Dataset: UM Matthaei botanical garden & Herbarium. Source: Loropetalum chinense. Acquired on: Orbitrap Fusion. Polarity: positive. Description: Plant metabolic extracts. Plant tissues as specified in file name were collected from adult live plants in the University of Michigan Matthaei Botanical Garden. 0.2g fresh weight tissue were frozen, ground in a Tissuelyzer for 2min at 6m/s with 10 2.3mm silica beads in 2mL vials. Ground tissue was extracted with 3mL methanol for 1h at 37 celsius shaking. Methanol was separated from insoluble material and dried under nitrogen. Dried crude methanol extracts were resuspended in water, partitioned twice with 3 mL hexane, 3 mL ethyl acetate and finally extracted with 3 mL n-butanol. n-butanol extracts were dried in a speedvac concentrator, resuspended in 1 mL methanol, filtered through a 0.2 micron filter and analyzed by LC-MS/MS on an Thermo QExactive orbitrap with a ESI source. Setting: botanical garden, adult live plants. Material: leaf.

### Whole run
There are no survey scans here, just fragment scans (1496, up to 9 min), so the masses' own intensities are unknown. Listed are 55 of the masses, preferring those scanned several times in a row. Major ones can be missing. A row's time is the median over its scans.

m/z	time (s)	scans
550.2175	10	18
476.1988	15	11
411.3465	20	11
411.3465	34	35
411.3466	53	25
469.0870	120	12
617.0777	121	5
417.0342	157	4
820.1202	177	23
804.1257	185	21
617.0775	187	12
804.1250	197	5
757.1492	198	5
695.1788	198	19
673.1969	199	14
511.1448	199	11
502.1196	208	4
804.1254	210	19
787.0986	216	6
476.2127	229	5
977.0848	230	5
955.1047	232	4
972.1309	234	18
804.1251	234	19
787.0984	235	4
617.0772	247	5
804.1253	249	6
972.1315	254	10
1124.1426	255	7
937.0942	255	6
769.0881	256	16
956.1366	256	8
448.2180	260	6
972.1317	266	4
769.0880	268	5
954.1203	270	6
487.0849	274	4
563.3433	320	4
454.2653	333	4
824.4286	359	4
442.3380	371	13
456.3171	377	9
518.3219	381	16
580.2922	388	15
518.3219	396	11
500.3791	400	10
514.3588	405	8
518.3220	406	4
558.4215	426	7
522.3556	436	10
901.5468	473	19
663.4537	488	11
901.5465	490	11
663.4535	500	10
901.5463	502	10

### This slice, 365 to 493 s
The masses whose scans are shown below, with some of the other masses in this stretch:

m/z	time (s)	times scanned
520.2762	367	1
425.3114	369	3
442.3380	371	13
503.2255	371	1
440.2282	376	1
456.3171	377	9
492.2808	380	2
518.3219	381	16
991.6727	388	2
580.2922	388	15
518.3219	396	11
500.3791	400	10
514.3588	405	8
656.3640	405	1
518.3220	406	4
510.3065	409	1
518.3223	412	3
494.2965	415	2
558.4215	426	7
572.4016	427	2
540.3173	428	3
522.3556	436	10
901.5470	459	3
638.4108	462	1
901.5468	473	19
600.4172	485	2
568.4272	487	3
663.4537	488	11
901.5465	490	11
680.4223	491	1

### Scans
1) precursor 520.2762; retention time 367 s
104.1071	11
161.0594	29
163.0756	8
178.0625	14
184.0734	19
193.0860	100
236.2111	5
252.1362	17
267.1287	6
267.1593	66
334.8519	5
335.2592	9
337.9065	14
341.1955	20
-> Likely formula C24H38O11 ([M+NH4]+, ion C24H42NO11+). A better scan would help confirm this. Confidence 0.88.
Peak assignments: 161.0594 C10H9O2+ | 163.0756 C10H11O2+ | 178.0625 C10H10O3+• | 193.0860 C11H13O3+ | 252.1362 C14H20O4+• | 267.1593 C15H23O4+ | 335.2592 C21H35O3+ | 341.1955 C18H29O6+

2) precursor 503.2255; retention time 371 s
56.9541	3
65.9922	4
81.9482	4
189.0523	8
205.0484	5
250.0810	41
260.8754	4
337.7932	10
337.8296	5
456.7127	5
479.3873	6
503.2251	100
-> Best ion formula, uncertain: C25H36NaO9+. This ion alone may not settle the call. Confidence 0.72.
Peak assignments: 189.0523 C9H10NaO3+ | 205.0484 C9H10NaO4+ | 250.0810 C11H15NaO5+• | 503.2251 precursor

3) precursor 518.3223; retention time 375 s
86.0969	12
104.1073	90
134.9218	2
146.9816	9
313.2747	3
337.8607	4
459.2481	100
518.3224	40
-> [M+Na]+ of LPC 16:0, C24H50NO7P; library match, given at the level the spectrum supports.
Peak assignments: 86.0969 C5H12N+ | 104.1073 C5H14NO+ | 146.9816 C2H5NaO4P+ | 313.2747 C19H37O3+ | 459.2481 C21H41NaO7P+ loss of C3H9N | 518.3224 precursor

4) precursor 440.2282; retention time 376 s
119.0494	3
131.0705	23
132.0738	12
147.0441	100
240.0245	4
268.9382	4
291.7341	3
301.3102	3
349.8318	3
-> Likely formula C22H30O8 ([M+NH4]+, ion C22H34NO8+). Confidence 0.95.
Peak assignments: 131.0705 C6H11O3+ | 147.0441 C9H7O2+

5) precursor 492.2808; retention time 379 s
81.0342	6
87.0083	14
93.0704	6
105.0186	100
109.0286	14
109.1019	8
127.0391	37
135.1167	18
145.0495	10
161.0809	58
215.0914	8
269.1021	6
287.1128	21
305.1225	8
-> Likely formula C23H38O10 ([M+NH4]+, ion C23H42NO10+). Confidence 0.96.
Peak assignments: 81.0342 C5H5O+ | 87.0083 C3H3O3+ | 93.0704 C7H9+ | 105.0186 C3H5O4+ | 109.0286 C6H5O2+ | 109.1019 C8H13+ | 127.0391 C6H7O3+ | 135.1167 C10H15+ | 145.0495 C6H9O4+ | 161.0809 C7H13O4+ | 215.0914 C10H15O5+ | 269.1021 C13H17O6+ | 287.1128 C13H19O7+

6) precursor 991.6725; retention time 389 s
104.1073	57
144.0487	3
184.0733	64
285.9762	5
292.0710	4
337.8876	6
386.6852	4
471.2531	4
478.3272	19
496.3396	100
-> Ion formula C48H101N2O14P2+; adduct and structure open. Confidence 0.99.
Peak assignments: 104.1073 C5H14NO+ | 184.0733 C5H15NO4P+ | 496.3396 C24H51NO7P+

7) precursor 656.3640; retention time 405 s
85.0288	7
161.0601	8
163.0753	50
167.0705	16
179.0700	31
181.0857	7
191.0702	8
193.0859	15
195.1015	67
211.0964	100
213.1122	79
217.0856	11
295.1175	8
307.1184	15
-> Candidate ion formulas, none certain: C33H54NO12+ 0.72. The first would be C33H50O12 as [M+NH4]+. If C33H54NO12+: fragments: 307.1184 C16H19O6+, 295.1175 C15H19O6+, 217.0856 C13H13O3+, 213.1122 C11H17O4+, 211.0964 C11H15O4+, 195.1015 C11H15O3+, 193.0859 C11H13O3+, 191.0702 C11H11O3+, 181.0857 C10H13O3+, 179.0700 C10H11O3+, 167.0705 C9H11O3+, 163.0753 C10H11O2+, 161.0601 C10H9O2+, 85.0288 C4H5O2+. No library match.

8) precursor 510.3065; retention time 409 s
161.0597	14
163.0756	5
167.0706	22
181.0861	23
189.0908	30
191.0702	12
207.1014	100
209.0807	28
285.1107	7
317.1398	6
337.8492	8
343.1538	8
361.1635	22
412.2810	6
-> Likely formula C27H40O8 ([M+NH4]+, ion C27H44NO8+). Confidence 0.83.
Peak assignments: 161.0597 C10H9O2+ | 163.0756 C10H11O2+ | 167.0706 C9H11O3+ | 181.0861 C10H13O3+ | 189.0908 C12H13O2+ | 191.0702 C11H11O3+ | 207.1014 C12H15O3+ | 209.0807 C11H13O4+

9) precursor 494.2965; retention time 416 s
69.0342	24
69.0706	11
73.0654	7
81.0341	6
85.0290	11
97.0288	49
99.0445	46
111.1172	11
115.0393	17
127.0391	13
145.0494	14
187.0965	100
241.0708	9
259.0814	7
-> Best ion formula, uncertain: C23H44NO10+. This ion alone may not settle the call. Confidence 0.86.
Peak assignments: 69.0342 C4H5O+ | 69.0706 C5H9+ | 73.0654 C4H9O+ | 81.0341 C5H5O+ | 85.0290 C4H5O2+ | 97.0288 C5H5O2+ | 99.0445 C5H7O2+ | 111.1172 C8H15+ | 115.0393 C5H7O3+ | 127.0391 C6H7O3+ | 145.0494 C6H9O4+ | 187.0965 C9H15O4+ | 241.0708 C11H13O6+ | 259.0814 C11H15O7+

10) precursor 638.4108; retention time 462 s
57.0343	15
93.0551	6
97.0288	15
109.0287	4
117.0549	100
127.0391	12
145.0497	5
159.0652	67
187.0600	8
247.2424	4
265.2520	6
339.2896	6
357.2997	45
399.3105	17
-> Candidate ion formulas, none certain: C31H60NO12+ 0.64. If C31H60NO12+: assigned ions: 399.3105 C23H43O5+, 357.2997 C21H41O4+, 339.2896 C21H39O3+, 265.2520 C18H33O+, 247.2424 C18H31+, 187.0600 C8H11O5+, 159.0652 C7H11O4+, 145.0497 C6H9O4+, 127.0391 C6H7O3+, 117.0549 C5H9O3+, 109.0287 C6H5O2+, 97.0288 C5H5O2+, 93.0551 C3H9O3+, 57.0343 C3H5O+. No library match.

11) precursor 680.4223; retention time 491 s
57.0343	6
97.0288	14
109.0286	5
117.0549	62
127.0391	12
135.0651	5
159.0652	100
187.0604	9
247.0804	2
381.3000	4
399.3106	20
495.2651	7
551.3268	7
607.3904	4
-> By mass alone: 159.0652 C7H11O4+, 135.0651 C5H11O4+, 127.0391 C6H7O3+, 117.0549 C5H9O3+, 109.0286 C6H5O2+, 97.0288 C5H5O2+. Formula: undetermined. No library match.

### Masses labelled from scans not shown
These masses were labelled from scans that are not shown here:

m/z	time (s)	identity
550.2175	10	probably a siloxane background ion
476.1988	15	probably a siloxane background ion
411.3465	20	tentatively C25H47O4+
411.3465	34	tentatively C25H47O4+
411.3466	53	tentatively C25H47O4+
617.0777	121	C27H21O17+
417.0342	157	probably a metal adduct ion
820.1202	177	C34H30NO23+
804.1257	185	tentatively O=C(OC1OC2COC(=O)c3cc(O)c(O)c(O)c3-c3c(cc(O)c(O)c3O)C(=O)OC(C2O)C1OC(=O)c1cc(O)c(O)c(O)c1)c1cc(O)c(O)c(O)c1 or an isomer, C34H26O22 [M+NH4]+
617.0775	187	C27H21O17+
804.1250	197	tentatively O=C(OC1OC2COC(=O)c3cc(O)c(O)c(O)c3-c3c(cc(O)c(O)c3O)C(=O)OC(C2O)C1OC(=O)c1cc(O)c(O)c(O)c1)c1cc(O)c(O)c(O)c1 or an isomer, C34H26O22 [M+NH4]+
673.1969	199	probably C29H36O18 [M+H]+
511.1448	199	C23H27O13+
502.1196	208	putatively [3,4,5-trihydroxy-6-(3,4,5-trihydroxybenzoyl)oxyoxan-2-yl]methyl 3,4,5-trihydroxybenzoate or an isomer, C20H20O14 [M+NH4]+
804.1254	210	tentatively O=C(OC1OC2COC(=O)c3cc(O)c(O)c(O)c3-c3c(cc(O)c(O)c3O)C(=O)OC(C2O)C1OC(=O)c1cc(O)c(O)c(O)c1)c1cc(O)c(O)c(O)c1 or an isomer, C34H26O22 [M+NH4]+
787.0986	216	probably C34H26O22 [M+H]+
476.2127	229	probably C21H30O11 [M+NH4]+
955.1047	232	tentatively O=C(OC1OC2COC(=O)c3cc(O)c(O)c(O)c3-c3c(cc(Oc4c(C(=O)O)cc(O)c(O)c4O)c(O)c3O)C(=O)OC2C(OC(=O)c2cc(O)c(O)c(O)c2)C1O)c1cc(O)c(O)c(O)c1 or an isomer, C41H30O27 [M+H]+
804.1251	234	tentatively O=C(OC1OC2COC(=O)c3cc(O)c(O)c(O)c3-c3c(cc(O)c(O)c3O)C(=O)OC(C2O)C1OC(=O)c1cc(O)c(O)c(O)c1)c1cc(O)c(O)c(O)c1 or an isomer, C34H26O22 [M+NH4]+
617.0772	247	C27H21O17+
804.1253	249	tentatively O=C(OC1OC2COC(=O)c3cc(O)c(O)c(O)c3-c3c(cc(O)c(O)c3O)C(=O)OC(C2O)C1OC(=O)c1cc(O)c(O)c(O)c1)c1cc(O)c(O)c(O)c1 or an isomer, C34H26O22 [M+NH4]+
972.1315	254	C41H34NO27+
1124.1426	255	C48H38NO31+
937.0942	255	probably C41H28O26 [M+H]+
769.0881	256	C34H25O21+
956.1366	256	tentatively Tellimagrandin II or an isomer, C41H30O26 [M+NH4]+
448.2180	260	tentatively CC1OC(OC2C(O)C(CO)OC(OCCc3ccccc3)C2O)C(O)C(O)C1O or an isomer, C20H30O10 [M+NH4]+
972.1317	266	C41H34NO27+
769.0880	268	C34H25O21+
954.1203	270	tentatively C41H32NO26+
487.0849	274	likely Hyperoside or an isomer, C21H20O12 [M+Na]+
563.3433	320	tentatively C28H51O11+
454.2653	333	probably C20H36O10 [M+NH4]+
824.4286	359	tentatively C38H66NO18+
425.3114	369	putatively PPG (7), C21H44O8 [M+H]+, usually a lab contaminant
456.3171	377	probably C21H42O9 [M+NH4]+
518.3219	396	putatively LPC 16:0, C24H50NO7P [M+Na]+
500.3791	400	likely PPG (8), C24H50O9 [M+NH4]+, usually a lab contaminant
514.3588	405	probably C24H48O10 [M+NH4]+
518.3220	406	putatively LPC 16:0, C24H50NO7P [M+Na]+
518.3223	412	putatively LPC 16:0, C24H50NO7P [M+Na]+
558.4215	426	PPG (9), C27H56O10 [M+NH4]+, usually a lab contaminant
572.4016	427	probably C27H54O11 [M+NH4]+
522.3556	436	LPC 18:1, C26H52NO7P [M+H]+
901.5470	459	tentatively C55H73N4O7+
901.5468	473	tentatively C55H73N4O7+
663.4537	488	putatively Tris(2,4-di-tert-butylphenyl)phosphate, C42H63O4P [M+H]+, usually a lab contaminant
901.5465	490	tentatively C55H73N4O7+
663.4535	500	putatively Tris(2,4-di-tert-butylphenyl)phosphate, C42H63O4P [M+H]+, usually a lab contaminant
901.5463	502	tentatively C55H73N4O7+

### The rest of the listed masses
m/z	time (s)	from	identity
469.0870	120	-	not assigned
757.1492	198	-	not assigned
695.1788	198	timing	probably [M+Na]+ of the molecule that gives 673.1969 (C29H36O18)
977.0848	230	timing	probably [M+Na]+ of the molecule that gives 955.1047 (C41H30O27)
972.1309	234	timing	probably [M+NH4]+ of the molecule that gives 955.1047 (C41H30O27)
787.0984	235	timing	probably [M+H]+ of the molecule that gives 804.1251 (C34H26O22)
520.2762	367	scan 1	probably C24H38O11 [M+NH4]+
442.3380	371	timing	probably [M+NH4]+ of the molecule that gives 425.3114 (putatively PPG (7)), usually a lab contaminant
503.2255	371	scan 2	tentatively C25H36NaO9+
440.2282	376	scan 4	probably C22H30O8 [M+NH4]+
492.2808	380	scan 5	probably C23H38O10 [M+NH4]+
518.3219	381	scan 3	putatively LPC 16:0, C24H50NO7P [M+Na]+
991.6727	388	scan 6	C48H101N2O14P2+
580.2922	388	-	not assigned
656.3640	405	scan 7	not assigned
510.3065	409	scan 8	probably C27H40O8 [M+NH4]+
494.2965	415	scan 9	tentatively C23H44NO10+
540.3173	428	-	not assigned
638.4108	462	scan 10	not assigned
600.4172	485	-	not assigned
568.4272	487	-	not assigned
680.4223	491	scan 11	not assigned

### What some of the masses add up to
- At 199 s, 2 masses probably come from one molecule, C29H36O18: 673.1969 [M+H]+ and 695.1788 [M+Na]+.
- At 232 s, 3 masses probably come from one molecule, tentatively O=C(OC1OC2COC(=O)c3cc(O)c(O)c(O)c3-c3c(cc(Oc4c(C(=O)O)cc(O)c(O)c4O)c(O)c3O)C(=O)OC2C(OC(=O)c2cc(O)c(O)c(O)c2)C1O)c1cc(O)c(O)c(O)c1 or an isomer (C41H30O27): 955.1047 [M+H]+, 977.0848 [M+Na]+ and 972.1309 [M+NH4]+.
- At 234 s, 2 masses probably come from one molecule, tentatively O=C(OC1OC2COC(=O)c3cc(O)c(O)c(O)c3-c3c(cc(O)c(O)c3O)C(=O)OC(C2O)C1OC(=O)c1cc(O)c(O)c(O)c1)c1cc(O)c(O)c(O)c1 or an isomer (C34H26O22): 804.1251 [M+NH4]+ and 787.0984 [M+H]+.
- At 369 s, 2 masses probably come from one molecule, putatively PPG (7) (C21H44O8), usually a lab contaminant: 425.3114 [M+H]+ and 442.3380 [M+NH4]+.